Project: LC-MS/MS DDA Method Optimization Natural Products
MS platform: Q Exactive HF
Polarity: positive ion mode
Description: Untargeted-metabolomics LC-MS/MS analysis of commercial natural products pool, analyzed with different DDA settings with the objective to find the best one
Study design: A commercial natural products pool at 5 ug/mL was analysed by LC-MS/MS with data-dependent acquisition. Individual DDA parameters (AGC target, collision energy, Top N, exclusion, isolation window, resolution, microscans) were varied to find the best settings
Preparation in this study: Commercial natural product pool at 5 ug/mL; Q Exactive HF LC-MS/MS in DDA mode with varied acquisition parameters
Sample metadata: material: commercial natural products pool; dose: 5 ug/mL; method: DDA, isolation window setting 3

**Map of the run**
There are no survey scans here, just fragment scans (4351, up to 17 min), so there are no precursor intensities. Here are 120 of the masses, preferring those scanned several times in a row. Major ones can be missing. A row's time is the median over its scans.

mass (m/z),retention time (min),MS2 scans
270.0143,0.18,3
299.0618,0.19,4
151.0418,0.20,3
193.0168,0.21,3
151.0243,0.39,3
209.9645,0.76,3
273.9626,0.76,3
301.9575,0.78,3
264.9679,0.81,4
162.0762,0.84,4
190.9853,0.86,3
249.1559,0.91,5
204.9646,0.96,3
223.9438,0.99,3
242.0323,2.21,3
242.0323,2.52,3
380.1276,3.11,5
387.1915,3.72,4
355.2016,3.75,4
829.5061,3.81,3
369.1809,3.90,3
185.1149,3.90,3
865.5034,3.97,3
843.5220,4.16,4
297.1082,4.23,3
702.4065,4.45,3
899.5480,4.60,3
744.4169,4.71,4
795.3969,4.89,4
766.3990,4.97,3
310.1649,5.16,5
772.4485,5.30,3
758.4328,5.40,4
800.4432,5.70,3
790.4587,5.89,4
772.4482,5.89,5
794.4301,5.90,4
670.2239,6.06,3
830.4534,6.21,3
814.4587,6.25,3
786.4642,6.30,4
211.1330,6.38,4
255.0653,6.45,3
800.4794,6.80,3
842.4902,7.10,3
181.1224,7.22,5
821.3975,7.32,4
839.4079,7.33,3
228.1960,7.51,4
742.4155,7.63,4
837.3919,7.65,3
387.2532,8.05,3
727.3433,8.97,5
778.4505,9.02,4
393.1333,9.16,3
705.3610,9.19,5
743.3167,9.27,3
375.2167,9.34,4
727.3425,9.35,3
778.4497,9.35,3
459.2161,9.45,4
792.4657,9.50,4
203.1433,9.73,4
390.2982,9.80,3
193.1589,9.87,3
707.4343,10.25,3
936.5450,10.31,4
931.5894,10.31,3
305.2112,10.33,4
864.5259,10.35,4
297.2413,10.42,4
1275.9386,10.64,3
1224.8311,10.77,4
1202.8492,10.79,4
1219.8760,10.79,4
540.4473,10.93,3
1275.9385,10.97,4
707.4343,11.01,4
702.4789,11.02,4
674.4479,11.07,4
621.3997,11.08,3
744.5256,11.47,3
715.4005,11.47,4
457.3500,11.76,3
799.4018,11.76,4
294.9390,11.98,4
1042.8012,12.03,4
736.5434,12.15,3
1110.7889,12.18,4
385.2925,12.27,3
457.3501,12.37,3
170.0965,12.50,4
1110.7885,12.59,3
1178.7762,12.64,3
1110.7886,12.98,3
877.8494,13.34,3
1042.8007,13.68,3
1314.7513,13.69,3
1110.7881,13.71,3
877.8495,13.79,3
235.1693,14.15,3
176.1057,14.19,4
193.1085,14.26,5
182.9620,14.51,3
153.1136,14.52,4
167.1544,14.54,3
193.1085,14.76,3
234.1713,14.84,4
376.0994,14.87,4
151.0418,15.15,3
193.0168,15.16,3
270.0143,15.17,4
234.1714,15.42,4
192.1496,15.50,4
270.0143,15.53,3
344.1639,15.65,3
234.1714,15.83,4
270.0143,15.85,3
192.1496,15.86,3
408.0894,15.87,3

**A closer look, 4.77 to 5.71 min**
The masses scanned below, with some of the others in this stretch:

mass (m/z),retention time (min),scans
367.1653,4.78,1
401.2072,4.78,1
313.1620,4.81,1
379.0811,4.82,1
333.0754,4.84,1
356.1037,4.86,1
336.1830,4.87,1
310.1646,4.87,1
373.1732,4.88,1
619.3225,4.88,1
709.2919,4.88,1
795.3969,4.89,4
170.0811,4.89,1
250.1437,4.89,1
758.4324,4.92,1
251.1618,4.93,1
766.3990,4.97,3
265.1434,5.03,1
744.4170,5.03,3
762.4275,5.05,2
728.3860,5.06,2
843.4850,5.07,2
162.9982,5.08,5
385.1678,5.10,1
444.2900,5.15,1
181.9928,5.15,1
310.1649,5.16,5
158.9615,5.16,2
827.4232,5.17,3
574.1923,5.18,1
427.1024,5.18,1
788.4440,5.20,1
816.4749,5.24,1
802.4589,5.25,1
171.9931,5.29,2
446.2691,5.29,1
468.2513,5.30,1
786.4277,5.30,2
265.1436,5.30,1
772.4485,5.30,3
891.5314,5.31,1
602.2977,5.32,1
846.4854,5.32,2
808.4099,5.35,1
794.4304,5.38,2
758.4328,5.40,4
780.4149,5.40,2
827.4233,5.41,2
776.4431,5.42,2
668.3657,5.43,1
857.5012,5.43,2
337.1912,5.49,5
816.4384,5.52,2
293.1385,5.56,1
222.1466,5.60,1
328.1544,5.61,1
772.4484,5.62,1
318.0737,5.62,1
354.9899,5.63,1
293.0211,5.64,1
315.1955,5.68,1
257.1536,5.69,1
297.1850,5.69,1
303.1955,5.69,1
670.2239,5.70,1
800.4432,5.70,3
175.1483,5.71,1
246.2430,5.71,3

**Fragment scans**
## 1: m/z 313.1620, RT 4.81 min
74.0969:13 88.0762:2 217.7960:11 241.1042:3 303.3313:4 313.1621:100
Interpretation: Small ions: 88.0762 C4H10NO+, 74.0969 C4H12N+. No confident formula. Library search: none.

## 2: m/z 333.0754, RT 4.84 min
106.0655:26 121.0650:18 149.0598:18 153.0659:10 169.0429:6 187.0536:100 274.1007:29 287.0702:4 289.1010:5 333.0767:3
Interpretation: Ion formula C20H13O5+; adduct and structure open. A better scan would help confirm this.

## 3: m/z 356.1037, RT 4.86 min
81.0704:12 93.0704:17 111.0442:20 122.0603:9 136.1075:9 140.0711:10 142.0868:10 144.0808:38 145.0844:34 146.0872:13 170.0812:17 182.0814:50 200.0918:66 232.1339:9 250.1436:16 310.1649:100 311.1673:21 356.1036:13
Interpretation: Small ions: 144.0808 C10H10N+, 140.0711 C7H10NO2+, 111.0442 C6H7O2+, 93.0704 C7H9+, 81.0704 C6H9+. No confident formula. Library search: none.

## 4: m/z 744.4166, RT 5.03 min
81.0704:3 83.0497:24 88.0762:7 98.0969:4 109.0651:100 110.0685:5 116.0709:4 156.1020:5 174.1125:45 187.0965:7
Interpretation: Assigned ions: 174.1125 C8H16NO3+, 109.0651 C7H9O+, 83.0497 C5H7O+. [M+H]+ of C37H61NO14; best candidate, uncertain: Leucomycin A9, COC1C(O)CC(=O)OC(C)CC=CC=CC(O)C(C)CC(CC=O)C1OC1OC(C)C(OC2CC(C)(O)C(OC(C)=O)C(C)O2)C(N(C)C)C1O. Confidence 0.69. Likely class: Organooxygen compounds.
Ranked candidates for C37H61NO14 [M+H]+: Leucomycin A9, COC1C(O)CC(=O)OC(C)CC=CC=CC(O)C(C)CC(CC=O)C1OC1OC(C)C(OC2CC(C)(O)C(OC(C)=O)C(C)O2)C(N(C)C)C1O 69%; COC1C(OC(C)=O)CC(=O)OC(C)CC=CC=CC(O)C(C)CC(CC=O)C1OC1OC(C)C(OC2CC(C)(O)C(O)C(C)O2)C(N(C)C)C1O 4%; something else 27%

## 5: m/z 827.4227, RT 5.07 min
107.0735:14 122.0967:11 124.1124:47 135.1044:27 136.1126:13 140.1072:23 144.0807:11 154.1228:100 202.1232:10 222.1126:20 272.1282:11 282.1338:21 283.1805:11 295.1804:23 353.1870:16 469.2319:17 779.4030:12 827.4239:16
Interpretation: C46H59N4O10+; most likely C46H58N4O10 as [M+H]+. No structure assigned. Confidence 0.86.
Ranked candidates for C46H58N4O10 [M+H]+: CCC1(O)CC2CN(CCc3c([nH]c4ccccc34)C(C(=O)OC)(c3cc4c(cc3OC)N(C)C3C(O)(C(=O)OC)C(OC(C)=O)C5(CC)C=CC[N+]6([O-])CCC43C56)C2)C1 10%; CCC1(O)CC2CC(C(=O)OC)(c3cc4c(cc3OC)N(C)C3C(O)(C(=O)OC)C(OC(C)=O)C5(CC)C=CCN6CCC43C65)c3[nH]c4ccccc4c3CC[N+]([O-])(C2)C1 7%; CCC1(O)CC2CN(CCc3c([nH]c4ccccc34)C(C(=O)OC)(c3cc4c(cc3OC)N(C)C3C(O)(C(=O)OC)C(OC(=O)CO)C5(CC)C=CCN6CCC43C65)C2)C1 7%; something else 76%

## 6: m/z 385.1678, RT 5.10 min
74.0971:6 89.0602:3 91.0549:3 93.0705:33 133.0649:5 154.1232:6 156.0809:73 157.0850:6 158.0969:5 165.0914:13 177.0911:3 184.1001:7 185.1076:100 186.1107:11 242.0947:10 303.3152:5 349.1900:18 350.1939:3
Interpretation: Assigned ions: 185.1076 C12H13N2+, 165.0914 C10H13O2+, 156.0809 C11H10N+, 93.0705 C7H9+. Ion formula probably C22H26ClN2O2+. Confidence 0.50.

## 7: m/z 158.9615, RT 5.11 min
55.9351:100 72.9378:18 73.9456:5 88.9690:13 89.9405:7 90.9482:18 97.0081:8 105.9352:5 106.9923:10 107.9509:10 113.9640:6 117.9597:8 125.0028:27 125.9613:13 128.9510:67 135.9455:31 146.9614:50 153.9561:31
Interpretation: Likely salt cluster ion. Confidence 0.80.

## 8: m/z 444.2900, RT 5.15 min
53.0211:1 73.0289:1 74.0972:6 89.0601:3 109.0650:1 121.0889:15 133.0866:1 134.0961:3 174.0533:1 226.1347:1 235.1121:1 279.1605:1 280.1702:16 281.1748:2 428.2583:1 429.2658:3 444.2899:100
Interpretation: Small ions: 133.0866 C6H13O3+, 109.0650 C7H9O+, 89.0601 C4H9O2+, 73.0289 C3H5O2+. No confident formula. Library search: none.

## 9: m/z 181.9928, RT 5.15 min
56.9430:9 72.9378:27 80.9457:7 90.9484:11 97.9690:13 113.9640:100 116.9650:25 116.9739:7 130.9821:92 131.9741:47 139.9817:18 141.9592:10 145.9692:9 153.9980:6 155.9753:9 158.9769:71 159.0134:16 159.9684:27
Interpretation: Likely inorganic or metal-containing ion. Confidence 0.80.

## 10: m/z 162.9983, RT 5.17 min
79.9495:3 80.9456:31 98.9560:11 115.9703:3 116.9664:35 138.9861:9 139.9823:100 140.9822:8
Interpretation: Likely inorganic or metal-containing ion. Confidence 0.80.

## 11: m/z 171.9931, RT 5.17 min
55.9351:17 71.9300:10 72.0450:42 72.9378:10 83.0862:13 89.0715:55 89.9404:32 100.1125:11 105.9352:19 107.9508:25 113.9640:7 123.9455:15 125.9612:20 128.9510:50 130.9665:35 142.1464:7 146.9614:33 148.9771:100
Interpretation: Likely inorganic or metal-containing ion. Confidence 0.80.

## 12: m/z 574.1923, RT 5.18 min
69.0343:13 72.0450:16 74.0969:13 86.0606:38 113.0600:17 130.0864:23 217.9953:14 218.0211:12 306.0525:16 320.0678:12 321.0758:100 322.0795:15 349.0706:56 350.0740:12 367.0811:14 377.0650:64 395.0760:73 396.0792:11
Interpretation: Peaks explained: 395.0760 C21H15O8+, 349.0706 C20H13O6+, 321.0758 C19H13O5+. Tentatively 1-Hydroxy-D778-6, CCC1(O)CC(OC2CC(N)C(O)C(C)O2)c2c(O)c3c(c(O)c2C1C(=O)OC)C(=O)c1c(O)ccc(O)c1C3=O or a related isomer (C28H31NO12, [M+H]+). Confidence 0.51. Likely class: Anthracyclines.

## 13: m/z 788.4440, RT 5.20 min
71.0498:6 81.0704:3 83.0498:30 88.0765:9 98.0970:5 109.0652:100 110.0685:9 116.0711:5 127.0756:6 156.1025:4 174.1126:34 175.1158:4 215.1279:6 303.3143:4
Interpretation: Fragment formulas: 174.1126 C8H16NO3+, 109.0652 C7H9O+. Tentatively CCCC(=O)OC1C(C)OC(OC2C(C)OC(OC3C(CC=O)CC(C)C(O)C=CCC(C)OC(=O)CC(OC(C)=O)C3OC)C(O)C2N(C)C)CC1(C)O or a related isomer (C39H65NO15, [M+H]+). Confidence 0.51.

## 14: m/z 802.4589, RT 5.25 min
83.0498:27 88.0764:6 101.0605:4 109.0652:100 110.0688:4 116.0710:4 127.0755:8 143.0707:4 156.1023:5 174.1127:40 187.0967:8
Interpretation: Fragments: 187.0967 C9H15O4+, 174.1127 C8H16NO3+, 109.0652 C7H9O+, 83.0498 C5H7O+. Tentatively COC1C(OC(C)=O)CC(=O)OC(C)CC=CC(O)C(C)CC(CC=O)C1OC1OC(C)C(OC2CC(C)(O)C(OC(=O)CC(C)C)C(C)O2)C(N(C)C)C1O or a related isomer (C40H67NO15, [M+H]+). Confidence 0.53. Likely class: Carboxylic acids and derivatives.
Ranked candidates for C40H67NO15 [M+H]+: COC1C(OC(C)=O)CC(=O)OC(C)CC=CC(O)C(C)CC(CC=O)C1OC1OC(C)C(OC2CC(C)(O)C(OC(=O)CC(C)C)C(C)O2)C(N(C)C)C1O 14%; CCC(=O)OC1CC(=O)OC(C)CC=CC=CC(O)C(C)CC(CCO)C(OC2OC(C)C(OC3CC(C)(O)C(OC(C)=O)C(C)O3)C(N(C)C)C2O)C1OC (in silico) 11%; something else 75%

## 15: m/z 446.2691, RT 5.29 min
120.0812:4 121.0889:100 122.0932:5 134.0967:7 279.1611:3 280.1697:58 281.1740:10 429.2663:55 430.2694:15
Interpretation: Assigned ions: 280.1697 C19H22NO+, 134.0967 C9H12N+, 120.0812 C8H10N+. Tentatively CN(C)c1ccc(C2CC3(C)C(CCC3(O)C#CCO)C3CCC4=CC(=O)CCC4=C23)cc1 or a related isomer (C29H35NO3, [M+H]+). Confidence 0.50.
Ranked candidates for C29H35NO3 [M+H]+: CN(C)c1ccc(C2CC3(C)C(CCC3(O)C#CCO)C3CCC4=CC(=O)CCC4=C23)cc1 16%; CC#CC1(O)CCC2C3CCC4=CC(=O)CCC4=C3C(c3ccc([N+](C)(C)[O-])cc3)CC21C 13%; CC#CC1(O)CCC2C3CCC4=CC(=O)CCC4=C3C(c3ccc(N(C)C)cc3)OCC21C 5%; CC#CC1(O)OCCC2C3CCC4=CC(=O)CCC4=C3C(c3ccc(N(C)C)cc3)CC21C 3%; CN(C)c1ccc(C2CC3(C)C(CCC34CCC(=O)O4)C3CCC4=CC(=O)CCC4=C23)cc1 3%; something else 60%

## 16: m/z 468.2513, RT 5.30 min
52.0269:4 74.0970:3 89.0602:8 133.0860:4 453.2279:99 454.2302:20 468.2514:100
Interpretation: Comes out with scan 15, and together they fit one molecule, C29H35NO3, as [M+H]+ there and [M+Na]+ here. The ion is then C29H35NNaO3+.

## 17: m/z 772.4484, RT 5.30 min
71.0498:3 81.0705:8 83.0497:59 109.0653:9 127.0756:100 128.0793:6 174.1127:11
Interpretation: Assigned product ions: 174.1127 C8H16NO3+, 127.0756 C7H11O2+, 109.0653 C7H9O+, 83.0497 C5H7O+. Ion formula C39H66NO14+; adduct and structure open. Confidence 1.00.

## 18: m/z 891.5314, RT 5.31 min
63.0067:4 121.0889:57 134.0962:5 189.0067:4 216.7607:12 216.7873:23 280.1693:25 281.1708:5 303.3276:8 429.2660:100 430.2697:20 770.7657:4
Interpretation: Comes out with scan 15, and together they fit one molecule, C29H35NO3, as [M+H]+ there and [2M+H]+ here. So this ion is probably C58H71N2O6+.

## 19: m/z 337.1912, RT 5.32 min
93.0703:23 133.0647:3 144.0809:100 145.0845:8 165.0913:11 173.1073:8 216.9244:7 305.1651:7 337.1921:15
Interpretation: Assigned ions: 144.0809 C10H10N+, 93.0703 C7H9+. [M+H]+, C21H24N2O2, CCC1=CC2CN3CCc4c([nH]c5ccccc45)C(C(=O)OC)(C2)C13, Catharanthine [level 2]. (Alkaloids and derivatives > Ibogan-type alkaloids)

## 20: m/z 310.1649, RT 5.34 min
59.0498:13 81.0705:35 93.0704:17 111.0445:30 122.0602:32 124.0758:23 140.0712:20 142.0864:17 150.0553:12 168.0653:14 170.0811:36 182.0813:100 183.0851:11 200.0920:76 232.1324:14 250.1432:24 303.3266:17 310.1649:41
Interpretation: Fragment formulas: 200.0920 C9H14NO4+, 182.0813 C9H12NO3+, 170.0811 C8H12NO3+, 81.0705 C6H9+. Ion formula C16H24NO5+; adduct and structure open. Confidence 1.00. Likely class: Carboxylic acids and derivatives.

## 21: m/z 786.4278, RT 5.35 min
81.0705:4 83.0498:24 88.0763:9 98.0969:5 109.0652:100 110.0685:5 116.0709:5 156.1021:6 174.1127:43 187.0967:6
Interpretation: Fragments: 174.1127 C8H16NO3+, 109.0652 C7H9O+, 83.0498 C5H7O+. C39H64NO15+; most likely C39H63NO15 as [M+H]+. No structure assigned. Confidence 1.00. Likely class: Carboxylic acids and derivatives.

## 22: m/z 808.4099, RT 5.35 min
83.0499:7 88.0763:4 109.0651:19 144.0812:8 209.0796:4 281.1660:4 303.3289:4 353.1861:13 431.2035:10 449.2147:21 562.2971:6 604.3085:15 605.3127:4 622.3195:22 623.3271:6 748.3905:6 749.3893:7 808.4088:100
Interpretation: Elutes with scan 21, and the two masses fit one molecule, C39H63NO15, as [M+H]+ there and [M+Na]+ here. Mass differences fit C2H4O2 to 748.3905. Fragments: 622.3195 C30H49NNaO11+, 449.2147 C22H34NaO8+, 209.0796 C9H14NaO4+, 144.0812 C10H10N+, 109.0651 C7H9O+, 83.0499 C5H7O+. Tentatively Leucomycin A8, COC1C(OC(C)=O)CC(=O)OC(C)CC=CC=CC(O)C(C)CC(CC=O)C1OC1OC(C)C(OC2CC(C)(O)C(OC(C)=O)C(C)O2)C(N(C)C)C1O or a related isomer (C39H63NO15, [M+Na]+). Confidence 0.52. Likely class: Carboxylic acids and derivatives.
Ranked candidates for C39H63NO15 [M+Na]+: Leucomycin A8, COC1C(OC(C)=O)CC(=O)OC(C)CC=CC=CC(O)C(C)CC(CC=O)C1OC1OC(C)C(OC2CC(C)(O)C(OC(C)=O)C(C)O2)C(N(C)C)C1O 15%; COC1C(O)CC(=O)OC(C)CC=CC=CC(OC(C)=O)C(C)CC(CC=O)C1OC1OC(C)C(OC2CC(C)(O)C(OC(C)=O)C(C)O2)C(N(C)C)C1O 7%; COC1C(OC(C)=O)CC(=O)OC(C)CC=CC=CC(O)C(C)CC(CC=O)C1OC1OC(C)C(OC2CC(C)(OC(C)=O)C(O)C(C)O2)C(N(C)C)C1O 4%; something else 74%

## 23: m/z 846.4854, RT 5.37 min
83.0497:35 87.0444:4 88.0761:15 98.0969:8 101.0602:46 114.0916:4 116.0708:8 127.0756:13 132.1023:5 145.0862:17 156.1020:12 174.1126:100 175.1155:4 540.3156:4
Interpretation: Fragments: 174.1126 C8H16NO3+, 145.0862 C7H13O3+, 101.0602 C5H9O2+, 83.0497 C5H7O+. Ion formula C42H72NO16+; adduct and structure open. Confidence 1.00. Likely class: Organooxygen compounds.

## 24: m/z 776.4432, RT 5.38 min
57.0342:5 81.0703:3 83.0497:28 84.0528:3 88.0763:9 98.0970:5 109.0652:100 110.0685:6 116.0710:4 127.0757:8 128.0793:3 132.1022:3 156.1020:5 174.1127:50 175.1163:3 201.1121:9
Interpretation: Ion formula C38H66NO15+; adduct and structure open. Confidence 0.99.

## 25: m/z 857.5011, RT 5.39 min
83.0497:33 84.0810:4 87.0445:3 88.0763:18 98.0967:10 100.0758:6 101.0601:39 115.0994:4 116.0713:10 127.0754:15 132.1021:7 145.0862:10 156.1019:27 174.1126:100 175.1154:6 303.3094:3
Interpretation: Fragment formulas: 174.1126 C8H16NO3+, 101.0601 C5H9O2+. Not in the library, but it fragments like Spiramycin (COC1C(O)CC(=O)OC(C)CC=CC=CC(OC2CCC(N(C)C)C(C)O2)C(C)CC(CC=O)C1OC1OC(C)C(OC2CC(C)(O)C(O)C(C)O2)C(N(C)C)C1O) offset by +13.9793 = +O -H2. 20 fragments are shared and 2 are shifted. So [M+H]+ of C43H72N2O15. Likely change: CH2 oxidized to a carbonyl. Treat the relationship as a lead only.

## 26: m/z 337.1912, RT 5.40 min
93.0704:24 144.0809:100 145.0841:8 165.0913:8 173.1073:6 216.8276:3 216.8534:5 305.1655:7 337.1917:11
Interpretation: Fragments: 144.0809 C10H10N+, 93.0704 C7H9+. Neutral formula C21H24N2O2 ([M+H]+); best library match Catharanthine, SMILES CCC1=CC2CN3CCc4c([nH]c5ccccc45)C(C(=O)OC)(C2)C13. (Alkaloids and derivatives / Ibogan-type alkaloids)

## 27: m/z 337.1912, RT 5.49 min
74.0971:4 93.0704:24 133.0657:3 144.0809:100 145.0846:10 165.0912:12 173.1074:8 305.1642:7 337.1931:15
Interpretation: Fragment formulas: 144.0809 C10H10N+, 93.0704 C7H9+. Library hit: Catharanthine; C21H24N2O2; [M+H]+; CCC1=CC2CN3CCc4c([nH]c5ccccc45)C(C(=O)OC)(C2)C13. Class: Alkaloids and derivatives > Ibogan-type alkaloids.

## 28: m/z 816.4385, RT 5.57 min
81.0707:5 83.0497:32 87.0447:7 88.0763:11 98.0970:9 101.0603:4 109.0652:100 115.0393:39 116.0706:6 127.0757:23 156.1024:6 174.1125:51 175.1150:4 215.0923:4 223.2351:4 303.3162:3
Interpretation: Assigned ions: 174.1125 C8H16NO3+, 109.0652 C7H9O+. Ion formula C40H66NO16+; adduct and structure open. Confidence 0.99.

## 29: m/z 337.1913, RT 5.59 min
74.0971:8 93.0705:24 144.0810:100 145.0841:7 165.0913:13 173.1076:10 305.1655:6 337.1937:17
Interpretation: Assigned product ions: 173.1076 C11H13N2+, 165.0913 C10H13O2+, 144.0810 C10H10N+, 93.0705 C7H9+. Neutral formula C21H24N2O2 ([M+H]+); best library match Catharanthine, SMILES C1CN2CC3C=C(CC)C2C(C(=O)OC)(C3)c2[nH]c3ccccc3c21. Compound class: Alkaloids and derivatives > Ibogan-type alkaloids.

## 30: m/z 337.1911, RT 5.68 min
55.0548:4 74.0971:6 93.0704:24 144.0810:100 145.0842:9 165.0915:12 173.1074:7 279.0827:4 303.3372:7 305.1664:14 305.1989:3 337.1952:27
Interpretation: Peaks explained: 173.1074 C11H13N2+, 165.0915 C10H13O2+, 144.0810 C10H10N+, 93.0704 C7H9+. Catharanthine, C21H24N2O2, [M+H]+, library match (level 2). SMILES CCC1=CC2CN3CCc4c([nH]c5ccccc45)C(C(=O)OC)(C2)C13. (Alkaloids and derivatives > Ibogan-type alkaloids)

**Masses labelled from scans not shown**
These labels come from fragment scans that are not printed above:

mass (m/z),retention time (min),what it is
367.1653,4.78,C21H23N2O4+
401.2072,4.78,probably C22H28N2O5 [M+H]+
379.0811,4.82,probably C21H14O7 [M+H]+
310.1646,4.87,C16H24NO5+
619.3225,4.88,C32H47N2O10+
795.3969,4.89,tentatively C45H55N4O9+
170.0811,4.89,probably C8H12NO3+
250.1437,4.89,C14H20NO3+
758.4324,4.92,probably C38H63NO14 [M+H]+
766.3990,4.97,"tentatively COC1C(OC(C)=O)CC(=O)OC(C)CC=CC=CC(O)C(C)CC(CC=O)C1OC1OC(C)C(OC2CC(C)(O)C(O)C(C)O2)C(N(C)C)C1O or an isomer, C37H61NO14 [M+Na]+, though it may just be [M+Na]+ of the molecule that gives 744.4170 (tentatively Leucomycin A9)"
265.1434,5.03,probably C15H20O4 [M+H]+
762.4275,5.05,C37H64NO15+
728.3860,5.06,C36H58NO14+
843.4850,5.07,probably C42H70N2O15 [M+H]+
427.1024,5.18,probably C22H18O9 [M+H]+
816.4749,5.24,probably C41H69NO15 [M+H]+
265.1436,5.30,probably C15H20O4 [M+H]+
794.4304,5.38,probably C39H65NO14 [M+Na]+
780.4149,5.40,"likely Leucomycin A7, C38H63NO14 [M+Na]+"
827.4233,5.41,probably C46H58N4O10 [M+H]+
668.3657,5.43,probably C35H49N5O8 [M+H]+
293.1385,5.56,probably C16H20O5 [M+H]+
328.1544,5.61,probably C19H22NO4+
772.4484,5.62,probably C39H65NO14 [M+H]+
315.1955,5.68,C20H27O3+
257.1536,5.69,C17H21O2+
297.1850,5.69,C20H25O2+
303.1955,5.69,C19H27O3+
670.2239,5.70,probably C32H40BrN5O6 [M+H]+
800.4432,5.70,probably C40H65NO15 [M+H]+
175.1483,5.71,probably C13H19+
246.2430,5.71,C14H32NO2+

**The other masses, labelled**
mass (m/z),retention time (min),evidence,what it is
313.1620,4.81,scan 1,unknown
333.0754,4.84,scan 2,probably C20H13O5+
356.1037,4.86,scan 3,unknown
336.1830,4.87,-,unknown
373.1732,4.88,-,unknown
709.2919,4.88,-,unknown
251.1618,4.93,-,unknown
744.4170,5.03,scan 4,"tentatively Leucomycin A9, C37H61NO14 [M+H]+"
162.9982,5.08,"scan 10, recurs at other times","probably an inorganic or metal-containing ion (perhaps background, or a peak's tail)"
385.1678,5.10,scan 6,tentatively C22H26ClN2O2+
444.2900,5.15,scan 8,unknown
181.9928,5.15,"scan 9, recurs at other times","probably an inorganic or metal-containing ion (perhaps background, or a peak's tail)"
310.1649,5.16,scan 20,C16H24NO5+
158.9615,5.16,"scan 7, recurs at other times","probably a salt cluster ion (perhaps background, or a peak's tail)"
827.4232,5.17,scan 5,probably C46H58N4O10 [M+H]+
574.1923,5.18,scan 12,"tentatively 1-Hydroxy-D778-6 or an isomer, C28H31NO12 [M+H]+"
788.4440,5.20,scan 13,"tentatively CCCC(=O)OC1C(C)OC(OC2C(C)OC(OC3C(CC=O)CC(C)C(O)C=CCC(C)OC(=O)CC(OC(C)=O)C3OC)C(O)C2N(C)C)CC1(C)O or an isomer, C39H65NO15 [M+H]+"
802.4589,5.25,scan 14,"tentatively COC1C(OC(C)=O)CC(=O)OC(C)CC=CC(O)C(C)CC(CC=O)C1OC1OC(C)C(OC2CC(C)(O)C(OC(=O)CC(C)C)C(C)O2)C(N(C)C)C1O or an isomer, C40H67NO15 [M+H]+"
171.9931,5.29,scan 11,probably an inorganic or metal-containing ion
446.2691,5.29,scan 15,"tentatively CN(C)c1ccc(C2CC3(C)C(CCC3(O)C#CCO)C3CCC4=CC(=O)CCC4=C23)cc1 or an isomer, C29H35NO3 [M+H]+"
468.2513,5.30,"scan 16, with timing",probably [M+Na]+ of the molecule that gives 446.2691 (C29H35NO3)
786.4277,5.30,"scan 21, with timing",probably [M+H]+ of the molecule that gives 808.4099 (tentatively Leucomycin A8 or an isomer)
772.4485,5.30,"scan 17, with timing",probably [M+H]+ of the molecule that gives 794.4304 (C39H65NO14)
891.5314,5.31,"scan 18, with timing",probably [2M+H]+ of the molecule that gives 446.2691 (C29H35NO3)
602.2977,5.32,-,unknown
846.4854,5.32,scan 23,C42H72NO16+
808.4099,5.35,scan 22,"tentatively Leucomycin A8 or an isomer, C39H63NO15 [M+Na]+"
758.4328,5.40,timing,probably [M+H]+ of the molecule that gives 780.4149 (likely Leucomycin A7)
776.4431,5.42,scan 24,C38H66NO15+
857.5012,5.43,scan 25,probably C43H72N2O15 [M+H]+
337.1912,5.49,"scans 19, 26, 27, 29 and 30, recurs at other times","putatively Catharanthine, C21H24N2O2 [M+H]+ (perhaps background, or a peak's tail)"
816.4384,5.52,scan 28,C40H66NO16+
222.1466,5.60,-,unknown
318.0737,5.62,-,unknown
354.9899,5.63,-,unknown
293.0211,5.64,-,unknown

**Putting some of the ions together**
- At 5.29 min, 3 masses probably come from one molecule, tentatively CN(C)c1ccc(C2CC3(C)C(CCC3(O)C#CCO)C3CCC4=CC(=O)CCC4=C23)cc1 or an isomer (C29H35NO3): 446.2691 [M+H]+, 468.2513 [M+Na]+ and 891.5314 [2M+H]+.
- At 5.35 min, 2 masses probably come from one molecule, tentatively Leucomycin A8 or an isomer (C39H63NO15): 808.4099 [M+Na]+ and 786.4277 [M+H]+.
- At 5.38 min, 2 masses probably come from one molecule, C39H65NO14: 794.4304 [M+Na]+ and 772.4485 [M+H]+.
- At 5.40 min, 2 masses probably come from one molecule, likely Leucomycin A7 (C38H63NO14): 780.4149 [M+Na]+ and 758.4328 [M+H]+.